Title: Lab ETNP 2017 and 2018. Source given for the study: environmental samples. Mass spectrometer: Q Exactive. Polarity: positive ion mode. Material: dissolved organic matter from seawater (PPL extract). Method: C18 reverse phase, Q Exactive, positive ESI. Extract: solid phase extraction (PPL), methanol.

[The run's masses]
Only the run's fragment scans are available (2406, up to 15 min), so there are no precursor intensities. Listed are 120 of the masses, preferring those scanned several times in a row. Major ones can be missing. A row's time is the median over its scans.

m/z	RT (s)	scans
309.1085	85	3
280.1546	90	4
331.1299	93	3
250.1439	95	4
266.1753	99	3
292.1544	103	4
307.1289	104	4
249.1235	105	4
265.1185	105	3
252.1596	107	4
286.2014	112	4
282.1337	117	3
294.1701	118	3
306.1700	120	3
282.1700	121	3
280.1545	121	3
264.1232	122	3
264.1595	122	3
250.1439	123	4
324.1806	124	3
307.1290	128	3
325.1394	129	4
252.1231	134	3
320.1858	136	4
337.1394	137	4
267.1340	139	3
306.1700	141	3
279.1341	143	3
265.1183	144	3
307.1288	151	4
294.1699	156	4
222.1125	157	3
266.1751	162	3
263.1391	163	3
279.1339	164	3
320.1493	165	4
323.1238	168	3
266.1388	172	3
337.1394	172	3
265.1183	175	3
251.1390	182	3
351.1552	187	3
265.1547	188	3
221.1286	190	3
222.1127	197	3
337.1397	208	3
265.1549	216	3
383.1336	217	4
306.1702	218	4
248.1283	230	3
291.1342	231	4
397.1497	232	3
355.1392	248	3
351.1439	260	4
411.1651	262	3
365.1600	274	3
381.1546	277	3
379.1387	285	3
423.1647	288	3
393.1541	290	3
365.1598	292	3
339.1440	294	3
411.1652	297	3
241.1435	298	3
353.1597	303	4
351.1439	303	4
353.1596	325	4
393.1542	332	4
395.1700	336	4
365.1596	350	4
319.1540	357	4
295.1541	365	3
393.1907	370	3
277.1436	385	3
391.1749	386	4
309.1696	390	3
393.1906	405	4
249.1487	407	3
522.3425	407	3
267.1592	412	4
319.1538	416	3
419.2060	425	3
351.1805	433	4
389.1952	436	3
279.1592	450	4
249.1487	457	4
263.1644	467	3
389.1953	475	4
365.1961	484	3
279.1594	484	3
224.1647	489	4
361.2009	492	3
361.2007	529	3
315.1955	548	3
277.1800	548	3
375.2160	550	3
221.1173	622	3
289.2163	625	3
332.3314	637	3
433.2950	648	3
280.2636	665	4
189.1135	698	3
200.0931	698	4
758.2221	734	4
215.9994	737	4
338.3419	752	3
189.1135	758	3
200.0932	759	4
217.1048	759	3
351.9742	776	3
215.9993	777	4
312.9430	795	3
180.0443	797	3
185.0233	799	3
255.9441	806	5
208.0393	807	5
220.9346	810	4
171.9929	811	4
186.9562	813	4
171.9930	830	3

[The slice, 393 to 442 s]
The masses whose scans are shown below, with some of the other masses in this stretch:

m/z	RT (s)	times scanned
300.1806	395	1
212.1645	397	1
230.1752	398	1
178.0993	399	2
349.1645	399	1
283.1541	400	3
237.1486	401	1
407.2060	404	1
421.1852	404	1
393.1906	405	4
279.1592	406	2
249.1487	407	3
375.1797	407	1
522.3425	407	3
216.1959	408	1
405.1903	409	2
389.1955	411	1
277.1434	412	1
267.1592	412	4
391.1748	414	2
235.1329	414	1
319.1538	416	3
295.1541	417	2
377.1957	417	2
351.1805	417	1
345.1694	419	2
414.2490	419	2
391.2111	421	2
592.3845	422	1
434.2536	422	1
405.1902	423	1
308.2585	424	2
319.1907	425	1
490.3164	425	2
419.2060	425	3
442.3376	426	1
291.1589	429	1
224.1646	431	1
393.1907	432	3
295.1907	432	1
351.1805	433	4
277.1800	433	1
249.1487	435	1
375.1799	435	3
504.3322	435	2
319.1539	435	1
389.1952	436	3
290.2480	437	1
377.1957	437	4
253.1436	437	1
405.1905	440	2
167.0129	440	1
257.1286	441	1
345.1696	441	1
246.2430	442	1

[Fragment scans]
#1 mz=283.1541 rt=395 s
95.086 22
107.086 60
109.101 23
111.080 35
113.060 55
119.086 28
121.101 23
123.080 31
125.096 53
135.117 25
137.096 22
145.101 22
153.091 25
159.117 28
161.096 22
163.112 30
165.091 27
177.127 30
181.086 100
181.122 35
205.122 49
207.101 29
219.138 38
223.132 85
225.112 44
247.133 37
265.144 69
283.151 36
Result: C15H23O5+; most likely C15H22O5 as [M+H]+. No structure assigned.
Peak assignments:
95.086 C7H11+
107.086 C8H11+
109.101 C8H13+
111.080 C7H11O+
113.060 C6H9O2+
119.086 C9H11+
123.080 C8H11O+
125.096 C8H13O+
135.117 C10H15+
137.096 C9H13O+
153.091 C9H13O2+
159.117 C12H15+
161.096 C11H13O+
163.112 C11H15O+
165.091 C10H13O2+
177.127 C12H17O+
181.086 C10H13O3+
181.122 C11H17O2+
205.122 C13H17O2+
207.101 C12H15O3+
219.138 C14H19O2+
223.132 C13H19O3+
225.112 C12H17O4+
247.133 C15H19O3+
265.144 C15H21O4+

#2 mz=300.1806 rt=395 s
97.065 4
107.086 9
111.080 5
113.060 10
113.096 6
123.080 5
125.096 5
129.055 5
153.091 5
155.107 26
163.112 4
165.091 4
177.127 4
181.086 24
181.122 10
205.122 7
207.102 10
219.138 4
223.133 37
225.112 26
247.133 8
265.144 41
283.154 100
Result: C15H26NO5+; most likely C15H22O5 as [M+NH4]+. No structure assigned.
Peak assignments:
97.065 C6H9O+
107.086 C8H11+
111.080 C7H11O+
113.060 C6H9O2+
113.096 C7H13O+
123.080 C8H11O+
125.096 C8H13O+
129.055 C6H9O3+
153.091 C9H13O2+
155.107 C9H15O2+
163.112 C11H15O+
165.091 C10H13O2+
177.127 C12H17O+
181.086 C10H13O3+
181.122 C11H17O2+
205.122 C13H17O2+
207.102 C12H15O3+
219.138 C14H19O2+
223.133 C13H19O3+
225.112 C12H17O4+
247.133 C15H19O3+
265.144 C15H21O4+
283.154 C15H23O5+

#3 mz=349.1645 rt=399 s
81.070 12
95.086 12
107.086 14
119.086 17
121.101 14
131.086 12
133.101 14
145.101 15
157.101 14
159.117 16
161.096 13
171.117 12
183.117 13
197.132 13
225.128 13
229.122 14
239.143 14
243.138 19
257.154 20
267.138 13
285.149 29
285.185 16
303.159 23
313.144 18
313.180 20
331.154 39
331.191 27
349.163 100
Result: C19H25O6+; most likely C19H24O6 as [M+H]+. No structure assigned.
Peak assignments:
81.070 C6H9+
95.086 C7H11+
107.086 C8H11+
119.086 C9H11+
131.086 C10H11+
157.101 C12H13+
159.117 C12H15+
161.096 C11H13O+
171.117 C13H15+
183.117 C14H15+
197.132 C15H17+
225.128 C16H17O+
229.122 C15H17O2+
239.143 C17H19O+
243.138 C16H19O2+
257.154 C17H21O2+
267.138 C18H19O2+
285.149 C18H21O3+
303.159 C18H23O4+
313.144 C19H21O4+
331.154 C19H23O5+
349.163 C19H25O6+ precursor

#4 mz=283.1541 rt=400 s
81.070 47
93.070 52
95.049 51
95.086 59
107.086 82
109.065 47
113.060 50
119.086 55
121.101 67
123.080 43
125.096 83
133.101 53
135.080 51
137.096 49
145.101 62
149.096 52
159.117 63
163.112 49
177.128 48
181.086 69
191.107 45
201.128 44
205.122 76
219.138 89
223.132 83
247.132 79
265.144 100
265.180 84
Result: C15H23O5+; most likely C15H22O5 as [M+H]+. No structure assigned.
Peak assignments:
81.070 C6H9+
93.070 C7H9+
95.049 C6H7O+
95.086 C7H11+
107.086 C8H11+
109.065 C7H9O+
113.060 C6H9O2+
119.086 C9H11+
123.080 C8H11O+
125.096 C8H13O+
135.080 C9H11O+
137.096 C9H13O+
149.096 C10H13O+
159.117 C12H15+
163.112 C11H15O+
177.128 C12H17O+
181.086 C10H13O3+
191.107 C12H15O2+
201.128 C14H17O+
205.122 C13H17O2+
219.138 C14H19O2+
247.132 C15H19O3+
265.144 C15H21O4+
Ranked candidates for C15H22O5 [M+H]+:
artemisinin, CC1CCC2C(C)C(=O)OC3OC4(C)CCC1C32OO4 0.15
CC1CCC2C(C)C(=O)OC23C2OOC(C)(CCC13)O2 0.05
CC1CCC2CC(=O)OC3(C)OC4(C)CCC1C23OO4 0.05
CC1CCC2C(C)(C=O)OC3OC4(C)CCC1C32OO4 0.04
CC1C2(O)CC34CC(=O)OC3(CC(O)C4C)C1(C)CO2 0.03
not listed 0.68

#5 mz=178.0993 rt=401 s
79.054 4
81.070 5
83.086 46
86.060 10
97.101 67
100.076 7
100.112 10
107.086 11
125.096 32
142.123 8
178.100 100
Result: [M+H]+ of C8H16ClNO; best candidate, uncertain: 8-chlorooctanamide, NC(=O)CCCCCCCCl. Class: Fatty Acyls.
Peak assignments:
79.054 C6H7+
81.070 C6H9+
83.086 C6H11+
86.060 C4H8NO+
97.101 C7H13+
100.076 C5H10NO+
100.112 C6H14N+
142.123 C8H16NO+
178.100 C8H17ClNO+ precursor
Ranked candidates for C8H16ClNO [M+H]+:
8-chlorooctanamide, NC(=O)CCCCCCCCl 0.64
not listed 0.36

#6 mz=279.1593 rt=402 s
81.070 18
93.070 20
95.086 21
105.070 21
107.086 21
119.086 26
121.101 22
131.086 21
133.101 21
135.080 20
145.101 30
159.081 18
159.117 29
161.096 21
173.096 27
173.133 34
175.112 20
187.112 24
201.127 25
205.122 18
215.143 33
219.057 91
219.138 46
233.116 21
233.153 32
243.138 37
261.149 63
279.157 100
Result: C16H23O4+; most likely C16H22O4 as [M+H]+. No structure assigned.
Peak assignments:
81.070 C6H9+
93.070 C7H9+
95.086 C7H11+
105.070 C8H9+
107.086 C8H11+
119.086 C9H11+
131.086 C10H11+
135.080 C9H11O+
159.081 C11H11O+
159.117 C12H15+
161.096 C11H13O+
173.096 C12H13O+
173.133 C13H17+
175.112 C12H15O+
187.112 C13H15O+
201.127 C14H17O+
205.122 C13H17O2+
215.143 C15H19O+
219.138 C14H19O2+
233.153 C15H21O2+
243.138 C16H19O2+
261.149 C16H21O3+
279.157 C16H23O4+ precursor

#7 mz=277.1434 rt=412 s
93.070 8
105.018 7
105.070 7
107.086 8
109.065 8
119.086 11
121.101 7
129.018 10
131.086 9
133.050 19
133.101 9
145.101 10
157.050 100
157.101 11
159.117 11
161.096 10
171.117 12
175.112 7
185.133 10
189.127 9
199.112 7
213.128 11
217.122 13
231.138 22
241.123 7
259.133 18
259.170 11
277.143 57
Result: Composition C16H21O4+; not identified further. A better scan would help confirm this.
Peak assignments:
93.070 C7H9+
105.018 C3H5O4+
105.070 C8H9+
107.086 C8H11+
109.065 C7H9O+
119.086 C9H11+
129.018 C5H5O4+
131.086 C10H11+
133.050 C5H9O4+
157.050 C7H9O4+
157.101 C12H13+
159.117 C12H15+
161.096 C11H13O+
171.117 C13H15+
175.112 C12H15O+
185.133 C14H17+
189.127 C13H17O+
199.112 C14H15O+
213.128 C15H17O+
217.122 C14H17O2+
231.138 C15H19O2+
241.123 C16H17O2+
259.133 C16H19O3+
277.143 C16H21O4+ precursor

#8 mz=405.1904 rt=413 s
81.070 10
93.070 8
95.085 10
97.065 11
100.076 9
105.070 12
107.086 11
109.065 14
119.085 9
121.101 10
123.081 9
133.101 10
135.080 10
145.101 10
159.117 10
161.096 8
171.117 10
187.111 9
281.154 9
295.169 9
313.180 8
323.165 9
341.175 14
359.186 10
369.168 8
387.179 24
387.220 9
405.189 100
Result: C22H29O7+; most likely C22H28O7 as [M+H]+. No structure assigned.
Peak assignments:
81.070 C6H9+
93.070 C7H9+
95.085 C7H11+
97.065 C6H9O+
105.070 C8H9+
107.086 C8H11+
109.065 C7H9O+
119.085 C9H11+
123.081 C8H11O+
135.080 C9H11O+
159.117 C12H15+
161.096 C11H13O+
171.117 C13H15+
187.111 C13H15O+
281.154 C19H21O2+
295.169 C20H23O2+
313.180 C20H25O3+
323.165 C21H23O3+
341.175 C21H25O4+
359.186 C21H27O5+
387.179 C22H27O6+
405.189 C22H29O7+ precursor

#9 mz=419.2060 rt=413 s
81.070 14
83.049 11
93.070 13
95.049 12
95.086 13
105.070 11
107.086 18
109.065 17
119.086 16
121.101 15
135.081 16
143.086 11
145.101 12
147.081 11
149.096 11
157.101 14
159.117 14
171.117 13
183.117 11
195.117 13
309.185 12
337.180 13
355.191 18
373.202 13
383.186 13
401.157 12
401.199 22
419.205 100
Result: Composition C23H31O7+; not identified further.
Peak assignments:
81.070 C6H9+
83.049 C5H7O+
93.070 C7H9+
95.049 C6H7O+
95.086 C7H11+
105.070 C8H9+
107.086 C8H11+
109.065 C7H9O+
119.086 C9H11+
135.081 C9H11O+
143.086 C11H11+
147.081 C10H11O+
149.096 C10H13O+
157.101 C12H13+
159.117 C12H15+
171.117 C13H15+
183.117 C14H15+
195.117 C15H15+
309.185 C21H25O2+
337.180 C22H25O3+
355.191 C22H27O4+
373.202 C22H29O5+
383.186 C23H27O5+
419.205 C23H31O7+ precursor

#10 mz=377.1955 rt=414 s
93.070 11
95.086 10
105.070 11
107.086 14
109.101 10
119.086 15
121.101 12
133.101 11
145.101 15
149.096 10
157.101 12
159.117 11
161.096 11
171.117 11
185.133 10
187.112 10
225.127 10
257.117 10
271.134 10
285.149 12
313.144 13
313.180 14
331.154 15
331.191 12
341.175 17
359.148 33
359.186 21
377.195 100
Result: C21H29O6+; most likely C21H28O6 as [M+H]+. No structure assigned.
Peak assignments:
93.070 C7H9+
95.086 C7H11+
105.070 C8H9+
107.086 C8H11+
109.101 C8H13+
119.086 C9H11+
149.096 C10H13O+
157.101 C12H13+
159.117 C12H15+
161.096 C11H13O+
171.117 C13H15+
185.133 C14H17+
187.112 C13H15O+
225.127 C16H17O+
257.117 C16H17O3+
271.134 C17H19O3+
285.149 C18H21O3+
313.144 C19H21O4+
313.180 C20H25O3+
331.154 C19H23O5+
331.191 C20H27O4+
341.175 C21H25O4+
359.186 C21H27O5+
377.195 C21H29O6+ precursor

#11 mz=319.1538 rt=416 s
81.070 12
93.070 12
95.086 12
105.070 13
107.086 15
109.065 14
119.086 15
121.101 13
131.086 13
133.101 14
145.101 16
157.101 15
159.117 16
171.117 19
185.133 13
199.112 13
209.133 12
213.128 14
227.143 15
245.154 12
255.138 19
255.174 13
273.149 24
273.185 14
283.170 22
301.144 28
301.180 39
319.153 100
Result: Composition C18H23O5+; not identified further.
Peak assignments:
81.070 C6H9+
93.070 C7H9+
95.086 C7H11+
105.070 C8H9+
107.086 C8H11+
109.065 C7H9O+
119.086 C9H11+
131.086 C10H11+
157.101 C12H13+
159.117 C12H15+
171.117 C13H15+
185.133 C14H17+
199.112 C14H15O+
209.133 C16H17+
213.128 C15H17O+
227.143 C16H19O+
245.154 C16H21O2+
255.138 C17H19O2+
273.149 C17H21O3+
301.144 C18H21O4+
319.153 C18H23O5+ precursor

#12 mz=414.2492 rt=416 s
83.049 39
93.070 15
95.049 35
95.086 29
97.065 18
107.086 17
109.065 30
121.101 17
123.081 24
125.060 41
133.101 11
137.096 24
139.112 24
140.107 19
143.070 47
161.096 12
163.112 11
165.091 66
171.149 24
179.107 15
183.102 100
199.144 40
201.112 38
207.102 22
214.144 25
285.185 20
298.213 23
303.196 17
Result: C21H36NO7+; most likely C21H35NO7 as [M+H]+. No structure assigned.
Peak assignments:
83.049 C5H7O+
93.070 C7H9+
95.049 C6H7O+
95.086 C7H11+
97.065 C6H9O+
107.086 C8H11+
109.065 C7H9O+
123.081 C8H11O+
125.060 C7H9O2+
137.096 C9H13O+
139.112 C9H15O+
140.107 C8H14NO+
143.070 C7H11O3+
161.096 C11H13O+
163.112 C11H15O+
165.091 C10H13O2+
179.107 C11H15O2+
183.102 C10H15O3+
201.112 C10H17O4+
207.102 C12H15O3+
214.144 C11H20NO3+
285.185 C19H25O2+
303.196 C19H27O3+

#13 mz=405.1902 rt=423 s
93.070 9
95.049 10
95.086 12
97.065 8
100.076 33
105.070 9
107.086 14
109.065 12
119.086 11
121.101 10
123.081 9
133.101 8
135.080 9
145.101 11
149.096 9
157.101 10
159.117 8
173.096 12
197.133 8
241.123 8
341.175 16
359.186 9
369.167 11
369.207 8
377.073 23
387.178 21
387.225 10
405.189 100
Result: C22H29O7+; most likely C22H28O7 as [M+H]+. No structure assigned.
Peak assignments:
93.070 C7H9+
95.049 C6H7O+
95.086 C7H11+
97.065 C6H9O+
105.070 C8H9+
107.086 C8H11+
109.065 C7H9O+
119.086 C9H11+
123.081 C8H11O+
135.080 C9H11O+
149.096 C10H13O+
157.101 C12H13+
159.117 C12H15+
173.096 C12H13O+
197.133 C15H17+
241.123 C16H17O2+
341.175 C21H25O4+
359.186 C21H27O5+
405.189 C22H29O7+ precursor

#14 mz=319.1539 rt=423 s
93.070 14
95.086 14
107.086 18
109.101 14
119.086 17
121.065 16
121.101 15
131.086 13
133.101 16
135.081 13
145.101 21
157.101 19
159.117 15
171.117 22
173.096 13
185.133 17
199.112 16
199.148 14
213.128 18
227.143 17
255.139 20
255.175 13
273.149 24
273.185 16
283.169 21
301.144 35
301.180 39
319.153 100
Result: Composition C18H23O5+; not identified further.
Peak assignments:
93.070 C7H9+
95.086 C7H11+
107.086 C8H11+
109.101 C8H13+
119.086 C9H11+
121.065 C8H9O+
131.086 C10H11+
135.081 C9H11O+
157.101 C12H13+
159.117 C12H15+
171.117 C13H15+
173.096 C12H13O+
185.133 C14H17+
199.112 C14H15O+
199.148 C15H19+
213.128 C15H17O+
227.143 C16H19O+
255.139 C17H19O2+
273.149 C17H21O3+
301.144 C18H21O4+
319.153 C18H23O5+ precursor

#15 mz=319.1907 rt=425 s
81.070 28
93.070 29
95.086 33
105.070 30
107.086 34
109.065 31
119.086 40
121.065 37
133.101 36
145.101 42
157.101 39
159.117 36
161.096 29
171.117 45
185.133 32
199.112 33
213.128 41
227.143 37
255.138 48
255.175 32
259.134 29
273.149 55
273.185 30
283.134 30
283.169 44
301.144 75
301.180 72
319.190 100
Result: Composition C19H27O4+; not identified further.
Peak assignments:
81.070 C6H9+
93.070 C7H9+
95.086 C7H11+
105.070 C8H9+
107.086 C8H11+
109.065 C7H9O+
119.086 C9H11+
121.065 C8H9O+
157.101 C12H13+
159.117 C12H15+
161.096 C11H13O+
171.117 C13H15+
185.133 C14H17+
199.112 C14H15O+
213.128 C15H17O+
227.143 C16H19O+
255.138 C17H19O2+
255.175 C18H23O+
259.134 C16H19O3+
273.149 C17H21O3+
273.185 C18H25O2+
283.169 C19H23O2+
301.180 C19H25O3+
319.190 C19H27O4+ precursor

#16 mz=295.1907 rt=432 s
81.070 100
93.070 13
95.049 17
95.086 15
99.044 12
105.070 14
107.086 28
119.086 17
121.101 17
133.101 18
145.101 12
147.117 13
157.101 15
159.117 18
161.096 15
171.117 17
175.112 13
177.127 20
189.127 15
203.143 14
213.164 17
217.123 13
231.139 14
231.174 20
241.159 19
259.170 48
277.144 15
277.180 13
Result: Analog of Verrucarol (CC1=CC2OC3CC(O)C(C)(C2(CO)CC1)C31CO1); mass difference +28.0313, +C2H4. Ion C17H27O4+, neutral C17H26O4. The link is tentative.
Peak assignments:
81.070 C6H9+
93.070 C7H9+
95.049 C6H7O+
95.086 C7H11+
105.070 C8H9+
107.086 C8H11+
119.086 C9H11+
147.117 C11H15+
157.101 C12H13+
159.117 C12H15+
161.096 C11H13O+
175.112 C12H15O+
177.127 C12H17O+
189.127 C13H17O+
203.143 C14H19O+
213.164 C16H21+
231.139 C15H19O2+
231.174 C16H23O+
241.159 C17H21O+
259.170 C17H23O2+
277.180 C17H25O3+

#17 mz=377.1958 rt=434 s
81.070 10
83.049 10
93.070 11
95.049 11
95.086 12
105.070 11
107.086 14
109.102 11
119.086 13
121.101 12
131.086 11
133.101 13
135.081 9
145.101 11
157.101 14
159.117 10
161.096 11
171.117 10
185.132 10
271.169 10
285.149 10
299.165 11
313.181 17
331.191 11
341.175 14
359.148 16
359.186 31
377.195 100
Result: C21H29O6+; most likely C21H28O6 as [M+H]+. No structure assigned.
Peak assignments:
81.070 C6H9+
83.049 C5H7O+
93.070 C7H9+
95.049 C6H7O+
95.086 C7H11+
105.070 C8H9+
107.086 C8H11+
109.102 C8H13+
119.086 C9H11+
131.086 C10H11+
135.081 C9H11O+
157.101 C12H13+
159.117 C12H15+
161.096 C11H13O+
171.117 C13H15+
185.132 C14H17+
271.169 C18H23O2+
285.149 C18H21O3+
299.165 C19H23O3+
313.181 C20H25O3+
331.191 C20H27O4+
341.175 C21H25O4+
359.186 C21H27O5+
377.195 C21H29O6+ precursor

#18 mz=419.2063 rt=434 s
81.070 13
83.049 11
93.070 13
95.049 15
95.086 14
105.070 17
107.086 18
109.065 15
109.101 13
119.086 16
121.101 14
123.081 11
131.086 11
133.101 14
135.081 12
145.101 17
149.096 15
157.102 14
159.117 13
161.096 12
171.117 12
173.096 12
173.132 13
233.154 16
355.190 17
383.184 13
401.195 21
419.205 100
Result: Composition C23H31O7+; not identified further.
Peak assignments:
81.070 C6H9+
83.049 C5H7O+
93.070 C7H9+
95.049 C6H7O+
95.086 C7H11+
105.070 C8H9+
107.086 C8H11+
109.065 C7H9O+
109.101 C8H13+
119.086 C9H11+
123.081 C8H11O+
131.086 C10H11+
135.081 C9H11O+
149.096 C10H13O+
157.102 C12H13+
159.117 C12H15+
161.096 C11H13O+
171.117 C13H15+
173.096 C12H13O+
173.132 C13H17+
233.154 C15H21O2+
355.190 C22H27O4+
419.205 C23H31O7+ precursor

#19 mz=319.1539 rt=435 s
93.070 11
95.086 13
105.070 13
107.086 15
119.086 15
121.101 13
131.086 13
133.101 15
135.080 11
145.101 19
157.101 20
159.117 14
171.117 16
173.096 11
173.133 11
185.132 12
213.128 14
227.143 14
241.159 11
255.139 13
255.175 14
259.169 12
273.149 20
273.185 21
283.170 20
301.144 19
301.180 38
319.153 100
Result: Composition C18H23O5+; not identified further.
Peak assignments:
93.070 C7H9+
95.086 C7H11+
105.070 C8H9+
107.086 C8H11+
119.086 C9H11+
131.086 C10H11+
135.080 C9H11O+
157.101 C12H13+
159.117 C12H15+
171.117 C13H15+
173.096 C12H13O+
173.133 C13H17+
185.132 C14H17+
213.128 C15H17O+
227.143 C16H19O+
241.159 C17H21O+
255.139 C17H19O2+
273.149 C17H21O3+
301.144 C18H21O4+
319.153 C18H23O5+ precursor

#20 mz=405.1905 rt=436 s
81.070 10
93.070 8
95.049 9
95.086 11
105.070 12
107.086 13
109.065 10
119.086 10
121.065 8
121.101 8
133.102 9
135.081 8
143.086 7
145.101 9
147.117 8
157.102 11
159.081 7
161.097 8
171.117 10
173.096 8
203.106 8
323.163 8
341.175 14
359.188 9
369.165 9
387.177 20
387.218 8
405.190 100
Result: C22H29O7+; most likely C22H28O7 as [M+H]+. No structure assigned.
Peak assignments:
81.070 C6H9+
93.070 C7H9+
95.049 C6H7O+
95.086 C7H11+
105.070 C8H9+
107.086 C8H11+
109.065 C7H9O+
119.086 C9H11+
121.065 C8H9O+
135.081 C9H11O+
143.086 C11H11+
147.117 C11H15+
157.102 C12H13+
159.081 C11H11O+
161.097 C11H13O+
171.117 C13H15+
173.096 C12H13O+
203.106 C13H15O2+
323.163 C21H23O3+
341.175 C21H25O4+
405.190 C22H29O7+ precursor

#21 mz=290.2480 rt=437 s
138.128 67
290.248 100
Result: Composition C19H32NO+; not identified further.
Peak assignments:
138.128 C9H16N+
290.248 C19H32NO+ precursor

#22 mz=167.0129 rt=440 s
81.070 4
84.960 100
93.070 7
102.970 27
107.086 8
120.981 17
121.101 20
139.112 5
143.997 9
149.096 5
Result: No annotation.

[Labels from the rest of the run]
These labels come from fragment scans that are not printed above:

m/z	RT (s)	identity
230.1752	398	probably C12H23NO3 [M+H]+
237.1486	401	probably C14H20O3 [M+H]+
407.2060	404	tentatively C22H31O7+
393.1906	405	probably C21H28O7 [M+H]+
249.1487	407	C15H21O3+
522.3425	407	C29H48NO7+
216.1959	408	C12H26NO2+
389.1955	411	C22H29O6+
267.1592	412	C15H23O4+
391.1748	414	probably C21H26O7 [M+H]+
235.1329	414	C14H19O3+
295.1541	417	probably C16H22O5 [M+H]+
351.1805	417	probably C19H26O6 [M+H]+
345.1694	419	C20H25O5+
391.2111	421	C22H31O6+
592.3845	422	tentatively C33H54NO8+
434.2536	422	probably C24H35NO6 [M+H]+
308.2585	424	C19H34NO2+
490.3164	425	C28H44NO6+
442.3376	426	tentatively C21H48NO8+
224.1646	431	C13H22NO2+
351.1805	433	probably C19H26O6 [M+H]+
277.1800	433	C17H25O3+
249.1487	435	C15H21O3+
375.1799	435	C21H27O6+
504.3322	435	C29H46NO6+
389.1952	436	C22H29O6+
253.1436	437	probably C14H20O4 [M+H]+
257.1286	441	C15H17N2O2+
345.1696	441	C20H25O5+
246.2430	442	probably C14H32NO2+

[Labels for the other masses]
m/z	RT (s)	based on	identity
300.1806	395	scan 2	probably C15H22O5 [M+NH4]+
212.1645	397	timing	probably [M+H-H2O]+ of the molecule that gives 230.1752 (C12H23NO3)
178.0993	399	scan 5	tentatively 8-chlorooctanamide, C8H16ClNO [M+H]+
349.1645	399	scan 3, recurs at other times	probably C19H24O6 [M+H]+ (perhaps background, or a peak's tail)
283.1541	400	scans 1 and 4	probably C15H22O5 [M+H]+
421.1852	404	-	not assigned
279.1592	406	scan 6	probably C16H22O4 [M+H]+
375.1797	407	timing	probably [M+H-H2O]+ of the molecule that gives 393.1906 (C21H28O7)
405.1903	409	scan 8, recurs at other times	probably C22H28O7 [M+H]+ (perhaps background, or a peak's tail)
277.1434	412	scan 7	probably C16H21O4+
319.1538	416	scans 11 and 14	C18H23O5+
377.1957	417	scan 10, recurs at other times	probably C21H28O6 [M+H]+ (perhaps background, or a peak's tail)
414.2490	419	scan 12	probably C21H35NO7 [M+H]+
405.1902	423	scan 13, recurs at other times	probably C22H28O7 [M+H]+ (perhaps background, or a peak's tail)
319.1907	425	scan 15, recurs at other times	C19H27O4+ (perhaps background, or a peak's tail)
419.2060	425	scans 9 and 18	C23H31O7+
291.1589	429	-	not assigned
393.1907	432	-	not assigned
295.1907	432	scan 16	C17H27O4+
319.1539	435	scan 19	C18H23O5+
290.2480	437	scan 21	C19H32NO+
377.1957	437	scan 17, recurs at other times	probably C21H28O6 [M+H]+ (perhaps background, or a peak's tail)
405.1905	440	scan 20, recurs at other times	probably C22H28O7 [M+H]+ (perhaps background, or a peak's tail)
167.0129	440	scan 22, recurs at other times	not assigned (perhaps background, or a peak's tail)

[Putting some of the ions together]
- At 398 s, 2 masses probably come from one molecule, C12H23NO3: 230.1752 [M+H]+ and 212.1645 [M+H-H2O]+.
- At 405 s, 2 masses probably come from one molecule, C21H28O7: 393.1906 [M+H]+ and 375.1797 [M+H-H2O]+.